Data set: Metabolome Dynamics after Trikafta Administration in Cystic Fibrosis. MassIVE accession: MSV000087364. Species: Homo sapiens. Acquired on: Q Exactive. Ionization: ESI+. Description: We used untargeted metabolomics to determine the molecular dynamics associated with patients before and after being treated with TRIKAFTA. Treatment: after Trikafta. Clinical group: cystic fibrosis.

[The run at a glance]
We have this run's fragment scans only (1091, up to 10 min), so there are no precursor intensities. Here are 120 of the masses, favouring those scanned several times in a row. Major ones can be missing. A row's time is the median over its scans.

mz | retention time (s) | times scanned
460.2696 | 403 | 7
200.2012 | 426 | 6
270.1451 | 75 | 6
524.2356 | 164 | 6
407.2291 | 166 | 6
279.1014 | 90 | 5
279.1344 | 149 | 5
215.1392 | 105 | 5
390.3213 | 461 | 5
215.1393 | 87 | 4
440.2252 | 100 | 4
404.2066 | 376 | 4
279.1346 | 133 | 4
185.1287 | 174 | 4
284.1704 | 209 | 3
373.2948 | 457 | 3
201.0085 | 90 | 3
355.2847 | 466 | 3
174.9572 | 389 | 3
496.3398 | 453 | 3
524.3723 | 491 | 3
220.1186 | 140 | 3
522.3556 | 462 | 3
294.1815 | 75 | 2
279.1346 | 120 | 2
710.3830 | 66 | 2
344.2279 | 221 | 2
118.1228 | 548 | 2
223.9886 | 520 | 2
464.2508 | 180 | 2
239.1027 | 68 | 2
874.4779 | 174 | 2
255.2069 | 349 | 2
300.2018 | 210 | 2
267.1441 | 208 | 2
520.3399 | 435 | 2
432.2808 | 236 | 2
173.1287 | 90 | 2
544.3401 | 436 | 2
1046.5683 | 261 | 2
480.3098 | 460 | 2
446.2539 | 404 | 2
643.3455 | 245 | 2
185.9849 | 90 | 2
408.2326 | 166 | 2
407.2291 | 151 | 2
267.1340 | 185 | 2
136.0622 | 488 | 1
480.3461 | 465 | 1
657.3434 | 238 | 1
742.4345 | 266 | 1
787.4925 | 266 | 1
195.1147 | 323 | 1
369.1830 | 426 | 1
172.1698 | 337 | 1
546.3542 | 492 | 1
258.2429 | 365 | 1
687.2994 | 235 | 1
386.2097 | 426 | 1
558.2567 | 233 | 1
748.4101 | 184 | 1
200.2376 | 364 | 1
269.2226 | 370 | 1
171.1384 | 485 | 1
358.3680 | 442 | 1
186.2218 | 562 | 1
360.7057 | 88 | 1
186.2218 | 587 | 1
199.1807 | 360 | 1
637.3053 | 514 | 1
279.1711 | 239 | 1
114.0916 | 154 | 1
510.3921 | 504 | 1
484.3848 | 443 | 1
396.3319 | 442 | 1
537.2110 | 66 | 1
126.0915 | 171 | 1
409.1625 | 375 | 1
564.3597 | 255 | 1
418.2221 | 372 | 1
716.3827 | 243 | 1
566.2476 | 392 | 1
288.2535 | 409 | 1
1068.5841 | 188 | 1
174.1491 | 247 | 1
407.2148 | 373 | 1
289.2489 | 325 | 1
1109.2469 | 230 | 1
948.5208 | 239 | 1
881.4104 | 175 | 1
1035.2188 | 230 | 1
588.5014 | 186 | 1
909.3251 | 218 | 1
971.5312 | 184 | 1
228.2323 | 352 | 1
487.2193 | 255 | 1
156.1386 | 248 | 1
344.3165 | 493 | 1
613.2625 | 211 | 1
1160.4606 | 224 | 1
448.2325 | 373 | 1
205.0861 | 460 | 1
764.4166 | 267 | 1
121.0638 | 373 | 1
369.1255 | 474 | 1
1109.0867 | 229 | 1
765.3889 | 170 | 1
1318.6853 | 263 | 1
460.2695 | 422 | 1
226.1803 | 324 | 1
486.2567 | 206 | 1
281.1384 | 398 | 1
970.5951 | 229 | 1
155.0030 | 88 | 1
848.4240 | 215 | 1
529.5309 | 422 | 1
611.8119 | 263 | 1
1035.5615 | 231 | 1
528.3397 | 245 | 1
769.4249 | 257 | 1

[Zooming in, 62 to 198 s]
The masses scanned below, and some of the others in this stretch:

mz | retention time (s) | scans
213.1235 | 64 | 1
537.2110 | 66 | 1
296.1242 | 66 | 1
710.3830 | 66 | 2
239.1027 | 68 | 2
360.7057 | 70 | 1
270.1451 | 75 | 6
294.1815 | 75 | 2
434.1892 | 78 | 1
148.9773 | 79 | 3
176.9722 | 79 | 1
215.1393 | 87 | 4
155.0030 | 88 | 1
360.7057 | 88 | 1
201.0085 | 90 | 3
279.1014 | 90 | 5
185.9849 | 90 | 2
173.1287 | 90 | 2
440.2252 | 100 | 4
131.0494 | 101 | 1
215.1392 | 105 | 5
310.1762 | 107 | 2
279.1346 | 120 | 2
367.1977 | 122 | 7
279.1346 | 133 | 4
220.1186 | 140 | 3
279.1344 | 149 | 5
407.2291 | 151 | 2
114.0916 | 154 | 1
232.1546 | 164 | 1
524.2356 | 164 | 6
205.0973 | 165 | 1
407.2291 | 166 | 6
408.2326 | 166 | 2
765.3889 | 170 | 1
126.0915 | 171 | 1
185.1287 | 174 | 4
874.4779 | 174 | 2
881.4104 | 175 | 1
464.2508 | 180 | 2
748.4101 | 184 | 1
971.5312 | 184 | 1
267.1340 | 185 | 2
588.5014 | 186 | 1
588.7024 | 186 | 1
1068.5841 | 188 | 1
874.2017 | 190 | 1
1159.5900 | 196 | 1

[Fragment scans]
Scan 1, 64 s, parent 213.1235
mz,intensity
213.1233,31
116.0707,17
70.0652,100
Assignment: Likely Pro-Pro, O=C(O)C1CCCN1C(=O)C1CCCN1 or a close isomer (C10H16N2O3, [M+H]+). Likely class: Carboxylic acids and derivatives.
Peaks: 70.0652 C4H8N+; 116.0707 C5H10NO2+ (C5H7NO lost); 213.1233 C10H17N2O3+ (precursor)

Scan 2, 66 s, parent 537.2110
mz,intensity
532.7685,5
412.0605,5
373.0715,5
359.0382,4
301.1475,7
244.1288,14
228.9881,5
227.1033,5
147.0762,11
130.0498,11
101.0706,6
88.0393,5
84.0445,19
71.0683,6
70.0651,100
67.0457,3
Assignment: Fragments with one fitting formula: 147.0762 C5H11N2O3+, 130.0498 C5H8NO3+, 101.0706 C4H9N2O+, 88.0393 C3H6NO2+, 84.0445 C4H6NO+, 70.0651 C4H8N+. Often a marker: 84.0445 (glutamate or glutamine fragment), 70.0651 (proline immonium); isomers are possible.

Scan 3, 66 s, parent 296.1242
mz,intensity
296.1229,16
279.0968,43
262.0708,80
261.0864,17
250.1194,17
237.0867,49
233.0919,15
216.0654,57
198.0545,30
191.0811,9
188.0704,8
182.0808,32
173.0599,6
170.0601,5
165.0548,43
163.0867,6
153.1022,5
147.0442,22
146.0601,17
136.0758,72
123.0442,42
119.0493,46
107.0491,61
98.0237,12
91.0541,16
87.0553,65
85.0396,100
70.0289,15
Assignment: [M+H]+ of C13H17N3O5; a weak lead is Asparaginyl-Tyrosine, NC(=O)CC(N)C(=O)NC(Cc1ccc(O)cc1)C(=O)O or something close to it. Likely class: Carboxylic acids and derivatives.
Peaks: 70.0289 C3H4NO+; 85.0396 C3H5N2O+; 87.0553 C3H7N2O+; 91.0541 C7H7+; 98.0237 C4H4NO2+; 107.0491 C7H7O+; 119.0493 C8H7O+; 123.0442 C7H7O2+; 136.0758 C8H10NO+; 146.0601 C9H8NO+; 147.0442 C9H7O2+; 153.1022 C8H13N2O+; 163.0867 C9H11N2O+; 165.0548 C9H9O3+; 170.0601 C11H8NO+; 173.0599 C11H9O2+; 182.0808 C9H12NO3+; 188.0704 C11H10NO2+; 191.0811 C10H11N2O2+; 198.0545 C12H8NO2+; 216.0654 C12H10NO3+; 233.0919 C12H13N2O3+ (CH5NO2 lost); 237.0867 C11H13N2O4+ (C2H5NO lost); 250.1194 C12H16N3O3+ (CH2O2 lost); 261.0864 C13H13N2O4+ (H2O + NH3 lost); 279.0968 C13H15N2O5+ (NH3 lost); 296.1229 C13H18N3O5+ (precursor)

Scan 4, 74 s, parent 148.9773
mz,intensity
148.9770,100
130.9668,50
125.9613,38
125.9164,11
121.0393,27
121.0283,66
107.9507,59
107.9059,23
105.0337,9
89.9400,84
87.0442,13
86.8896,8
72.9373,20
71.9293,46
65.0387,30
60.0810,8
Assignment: Reads as inorganic or metal-containing ion.

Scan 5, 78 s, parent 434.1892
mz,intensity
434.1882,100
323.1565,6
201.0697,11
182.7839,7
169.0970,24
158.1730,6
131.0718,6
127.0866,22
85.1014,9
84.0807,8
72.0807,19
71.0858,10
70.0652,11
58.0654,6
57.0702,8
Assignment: Tentative composition C17H32N5O4S2+.
Peaks: 57.0702 C4H9+; 58.0654 C3H8N+; 70.0652 C4H8N+; 71.0858 C5H11+; 72.0807 C4H10N+; 84.0807 C5H10N+; 85.1014 C6H13+; 127.0866 C6H11N2O+; 169.0970 C8H13N2O2+; 323.1565 C12H27N4O2S2+; 434.1882 C17H32N5O4S2+ (precursor)

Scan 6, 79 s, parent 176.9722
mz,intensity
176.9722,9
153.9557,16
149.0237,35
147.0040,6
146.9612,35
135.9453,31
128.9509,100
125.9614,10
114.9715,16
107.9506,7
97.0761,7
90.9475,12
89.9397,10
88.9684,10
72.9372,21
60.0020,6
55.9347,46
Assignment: Reads as inorganic or metal-containing ion.

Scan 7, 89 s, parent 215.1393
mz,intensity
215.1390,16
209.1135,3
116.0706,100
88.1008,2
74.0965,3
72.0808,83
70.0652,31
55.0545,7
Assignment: Likely Valylproline, CC(C)C(N)C(=O)N1CCCC1C(=O)O or a close isomer (C10H18N2O3, [M+H]+). Likely class: Carboxylic acids and derivatives.
Peaks: 55.0545 C4H7+; 70.0652 C4H8N+; 72.0808 C4H10N+; 116.0706 C5H10NO2+ (C5H9NO lost); 215.1390 C10H19N2O3+ (precursor)

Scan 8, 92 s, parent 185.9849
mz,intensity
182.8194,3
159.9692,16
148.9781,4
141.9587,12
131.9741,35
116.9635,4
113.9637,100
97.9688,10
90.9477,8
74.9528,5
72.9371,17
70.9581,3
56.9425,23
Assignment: Reads as inorganic or metal-containing ion.

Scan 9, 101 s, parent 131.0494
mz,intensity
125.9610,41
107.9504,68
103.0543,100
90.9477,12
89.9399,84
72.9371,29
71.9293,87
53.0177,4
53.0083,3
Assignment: Tentatively Cinnamic acid, O=C(O)C=Cc1ccccc1 (C9H8O2, [M+H-H2O]+). Some main peaks are unassigned, so the spectrum may be mixed.

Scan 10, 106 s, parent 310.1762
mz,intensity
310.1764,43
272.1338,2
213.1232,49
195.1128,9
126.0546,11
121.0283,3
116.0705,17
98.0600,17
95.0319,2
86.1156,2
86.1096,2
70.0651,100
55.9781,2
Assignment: Likely Pro-Pro-Pro, O=C(O)C1CCCN1C(=O)C1CCCN1C(=O)C1CCCN1 or a close isomer (C15H23N3O4, [M+H]+). Likely class: Polypeptides.
Peaks: 70.0651 C4H8N+; 98.0600 C5H8NO+; 116.0705 C5H10NO2+; 126.0546 C6H8NO2+; 195.1128 C10H15N2O2+; 213.1232 C10H17N2O3+ (C5H7NO lost); 310.1764 C15H24N3O4+ (precursor)

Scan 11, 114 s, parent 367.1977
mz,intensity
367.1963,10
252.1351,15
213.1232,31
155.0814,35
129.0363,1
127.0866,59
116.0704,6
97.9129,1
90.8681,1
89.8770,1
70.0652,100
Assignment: [M+H]+ of C17H26N4O5; a weak lead is NCC(=O)N1CCCC1C(=O)N1CCCC1C(=O)N1CCCC1C(=O)O or something close to it. Likely class: Polypeptides.
Peaks: 70.0652 C4H8N+; 116.0704 C5H10NO2+; 127.0866 C6H11N2O+; 155.0814 C7H11N2O2+; 213.1232 C10H17N2O3+; 252.1351 C12H18N3O3+; 367.1963 C17H27N4O5+ (precursor)

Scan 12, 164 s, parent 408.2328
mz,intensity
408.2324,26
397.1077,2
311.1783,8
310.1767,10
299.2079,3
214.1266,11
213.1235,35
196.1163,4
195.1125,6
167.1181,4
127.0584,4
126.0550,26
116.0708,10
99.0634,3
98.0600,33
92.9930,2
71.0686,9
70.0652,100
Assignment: Likely formula C20H30N4O5 ([M+H]+, ion C20H31N4O5+). What was isolated is the M+1 isotope of that ion.

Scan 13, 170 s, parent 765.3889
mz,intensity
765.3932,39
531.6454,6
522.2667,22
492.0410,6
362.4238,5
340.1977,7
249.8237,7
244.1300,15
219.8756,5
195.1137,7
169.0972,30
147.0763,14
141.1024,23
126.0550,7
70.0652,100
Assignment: Likely formula C33H52N10O11 ([M+H]+, ion C33H53N10O11+).
Peaks: 70.0652 C4H8N+; 126.0550 C6H8NO2+; 141.1024 C7H13N2O+; 147.0763 C5H11N2O3+; 169.0972 C8H13N2O2+; 195.1137 C10H15N2O2+; 765.3932 C33H53N10O11+ (precursor)
Possible structures for C33H52N10O11 [M+H]+ (probability): CC(N)C(=O)N1CCCC1C(=O)N1CCCC1C(=O)NC(C)C(=O)NCC(=O)NC(CCC(N)=O)C(=O)N1CCCC1C(=O)NC(CCC(N)=O)C(=O)O (in silico) (0.11); not listed (0.89)

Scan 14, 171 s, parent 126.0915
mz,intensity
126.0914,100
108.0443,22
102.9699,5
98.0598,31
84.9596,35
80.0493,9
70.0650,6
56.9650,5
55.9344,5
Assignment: Tentative composition C7H12NO+. May be an in-source fragment.

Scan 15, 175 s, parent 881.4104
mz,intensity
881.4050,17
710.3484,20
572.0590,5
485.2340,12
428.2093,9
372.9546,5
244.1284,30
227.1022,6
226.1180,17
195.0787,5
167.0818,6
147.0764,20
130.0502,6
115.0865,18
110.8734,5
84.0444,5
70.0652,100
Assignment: Likely formula C36H56N12O14 ([M+H]+, ion C36H57N12O14+).
Peaks: 70.0652 C4H8N+; 84.0444 C4H6NO+; 115.0865 C5H11N2O+; 130.0502 C5H8NO3+; 147.0764 C5H11N2O3+; 167.0818 C8H11N2O2+; 226.1180 C10H16N3O3+; 227.1022 C10H15N2O4+; 244.1284 C10H18N3O4+; 881.4050 C36H57N12O14+ (precursor)

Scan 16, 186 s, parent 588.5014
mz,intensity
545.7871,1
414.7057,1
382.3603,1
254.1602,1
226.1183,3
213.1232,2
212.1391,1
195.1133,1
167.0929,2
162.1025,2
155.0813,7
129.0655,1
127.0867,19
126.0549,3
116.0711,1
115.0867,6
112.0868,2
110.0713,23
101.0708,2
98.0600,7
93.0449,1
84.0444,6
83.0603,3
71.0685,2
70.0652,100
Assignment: Fragments with one fitting formula: 155.0813 C7H11N2O2+, 127.0867 C6H11N2O+, 115.0867 C5H11N2O+, 110.0713 C5H8N3+, 98.0600 C5H8NO+, 84.0444 C4H6NO+, 70.0652 C4H8N+. Often a marker: 110.0713 (histidine immonium), 70.0652 (proline immonium); isomers are possible.

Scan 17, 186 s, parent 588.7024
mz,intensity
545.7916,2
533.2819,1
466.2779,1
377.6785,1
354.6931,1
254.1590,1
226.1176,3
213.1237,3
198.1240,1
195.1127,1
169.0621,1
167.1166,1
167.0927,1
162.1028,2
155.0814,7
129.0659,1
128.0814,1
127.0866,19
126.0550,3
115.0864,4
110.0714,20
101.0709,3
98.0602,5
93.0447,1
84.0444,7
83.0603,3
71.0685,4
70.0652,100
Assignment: Fragments with one fitting formula: 155.0814 C7H11N2O2+, 127.0866 C6H11N2O+, 110.0714 C5H8N3+, 98.0602 C5H8NO+, 84.0444 C4H6NO+, 70.0652 C4H8N+. Often a marker: 110.0714 (histidine immonium), 70.0652 (proline immonium); isomers are possible.

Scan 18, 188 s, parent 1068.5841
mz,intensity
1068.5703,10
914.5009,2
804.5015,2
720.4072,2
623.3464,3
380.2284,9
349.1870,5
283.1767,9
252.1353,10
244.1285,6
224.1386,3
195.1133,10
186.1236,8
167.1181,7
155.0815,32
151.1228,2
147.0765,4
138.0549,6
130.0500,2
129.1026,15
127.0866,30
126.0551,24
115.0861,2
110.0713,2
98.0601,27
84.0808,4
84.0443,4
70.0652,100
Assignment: Fragments with one fitting formula: 167.1181 C9H15N2O+, 155.0815 C7H11N2O2+, 138.0549 C7H8NO2+, 129.1026 C6H13N2O+, 127.0866 C6H11N2O+, 126.0551 C6H8NO2+, 98.0601 C5H8NO+, 70.0652 C4H8N+. Often a marker: 70.0652 (proline immonium); isomers are possible.

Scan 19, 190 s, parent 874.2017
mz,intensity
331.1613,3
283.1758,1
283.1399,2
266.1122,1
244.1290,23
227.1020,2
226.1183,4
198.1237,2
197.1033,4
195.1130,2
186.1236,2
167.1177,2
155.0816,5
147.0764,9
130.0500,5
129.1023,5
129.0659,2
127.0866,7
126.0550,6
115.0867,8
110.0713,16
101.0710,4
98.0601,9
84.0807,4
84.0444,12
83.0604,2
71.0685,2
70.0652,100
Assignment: Fragments with one fitting formula: 155.0816 C7H11N2O2+, 147.0764 C5H11N2O3+, 127.0866 C6H11N2O+, 126.0550 C6H8NO2+, 115.0867 C5H11N2O+, 110.0713 C5H8N3+, 98.0601 C5H8NO+, 84.0444 C4H6NO+, 70.0652 C4H8N+. Often a marker: 110.0713 (histidine immonium), 70.0652 (proline immonium); isomers are possible.

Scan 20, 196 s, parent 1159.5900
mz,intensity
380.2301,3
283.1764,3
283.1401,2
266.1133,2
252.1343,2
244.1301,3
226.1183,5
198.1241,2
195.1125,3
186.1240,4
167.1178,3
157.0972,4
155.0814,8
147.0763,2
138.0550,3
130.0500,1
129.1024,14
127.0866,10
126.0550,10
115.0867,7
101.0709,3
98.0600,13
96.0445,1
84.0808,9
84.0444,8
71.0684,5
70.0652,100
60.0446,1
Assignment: Fragments with one fitting formula: 155.0814 C7H11N2O2+, 129.1024 C6H13N2O+, 127.0866 C6H11N2O+, 126.0550 C6H8NO2+, 115.0867 C5H11N2O+, 98.0600 C5H8NO+, 84.0808 C5H10N+, 84.0444 C4H6NO+, 70.0652 C4H8N+. Often a marker: 70.0652 (proline immonium); isomers are possible.

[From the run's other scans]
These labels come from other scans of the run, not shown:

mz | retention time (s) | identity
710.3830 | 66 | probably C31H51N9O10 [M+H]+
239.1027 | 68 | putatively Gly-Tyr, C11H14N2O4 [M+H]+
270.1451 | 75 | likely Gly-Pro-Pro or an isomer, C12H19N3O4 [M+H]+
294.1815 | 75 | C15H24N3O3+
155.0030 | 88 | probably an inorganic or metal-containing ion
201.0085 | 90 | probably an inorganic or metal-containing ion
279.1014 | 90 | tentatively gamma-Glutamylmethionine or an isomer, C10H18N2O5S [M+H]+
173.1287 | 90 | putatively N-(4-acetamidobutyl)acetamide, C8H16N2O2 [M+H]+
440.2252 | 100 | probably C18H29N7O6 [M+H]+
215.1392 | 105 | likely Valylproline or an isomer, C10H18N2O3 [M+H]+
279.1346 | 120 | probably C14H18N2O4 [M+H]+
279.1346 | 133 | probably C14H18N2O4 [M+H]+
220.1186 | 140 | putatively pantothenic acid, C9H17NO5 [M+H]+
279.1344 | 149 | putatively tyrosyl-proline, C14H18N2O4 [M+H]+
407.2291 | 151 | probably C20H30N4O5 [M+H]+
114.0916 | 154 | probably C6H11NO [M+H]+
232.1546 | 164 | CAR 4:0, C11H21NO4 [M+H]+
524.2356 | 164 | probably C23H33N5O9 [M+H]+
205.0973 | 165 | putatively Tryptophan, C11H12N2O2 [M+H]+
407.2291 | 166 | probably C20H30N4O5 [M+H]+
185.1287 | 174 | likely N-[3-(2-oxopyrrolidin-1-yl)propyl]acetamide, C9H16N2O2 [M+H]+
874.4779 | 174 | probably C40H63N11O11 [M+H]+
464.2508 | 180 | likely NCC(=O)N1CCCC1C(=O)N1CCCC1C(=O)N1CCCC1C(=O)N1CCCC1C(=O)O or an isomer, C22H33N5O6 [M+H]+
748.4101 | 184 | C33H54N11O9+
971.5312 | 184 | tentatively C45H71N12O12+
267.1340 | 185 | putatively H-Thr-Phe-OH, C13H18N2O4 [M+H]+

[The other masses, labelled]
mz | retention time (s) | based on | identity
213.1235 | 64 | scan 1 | likely Pro-Pro or an isomer, C10H16N2O3 [M+H]+
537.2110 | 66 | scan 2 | unlabelled
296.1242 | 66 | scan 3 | tentatively Asparaginyl-Tyrosine or an isomer, C13H17N3O5 [M+H]+
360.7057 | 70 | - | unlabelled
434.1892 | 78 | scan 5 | tentatively C17H32N5O4S2+
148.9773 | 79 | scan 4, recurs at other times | probably an inorganic or metal-containing ion (perhaps background, or a peak's tail)
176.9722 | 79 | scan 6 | probably an inorganic or metal-containing ion
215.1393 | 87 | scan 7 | likely Valylproline or an isomer, C10H18N2O3 [M+H]+
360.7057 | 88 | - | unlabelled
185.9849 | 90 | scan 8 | probably an inorganic or metal-containing ion
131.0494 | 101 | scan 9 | tentatively Cinnamic acid, C9H8O2 [M+H-H2O]+ (the spectrum may be mixed)
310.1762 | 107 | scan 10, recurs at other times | likely Pro-Pro-Pro or an isomer, C15H23N3O4 [M+H]+ (perhaps background, or a peak's tail)
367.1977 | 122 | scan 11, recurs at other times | tentatively NCC(=O)N1CCCC1C(=O)N1CCCC1C(=O)N1CCCC1C(=O)O or an isomer, C17H26N4O5 [M+H]+ (perhaps background, or a peak's tail)
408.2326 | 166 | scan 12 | perhaps an isotope peak of C20H31N4O5+
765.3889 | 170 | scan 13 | probably C33H52N10O11 [M+H]+
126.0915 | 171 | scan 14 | tentatively C7H12NO+
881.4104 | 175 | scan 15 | probably C36H56N12O14 [M+H]+
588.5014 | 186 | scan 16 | unlabelled
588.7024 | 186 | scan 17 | unlabelled
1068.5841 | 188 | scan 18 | unlabelled
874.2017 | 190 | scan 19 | unlabelled
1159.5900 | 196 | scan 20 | unlabelled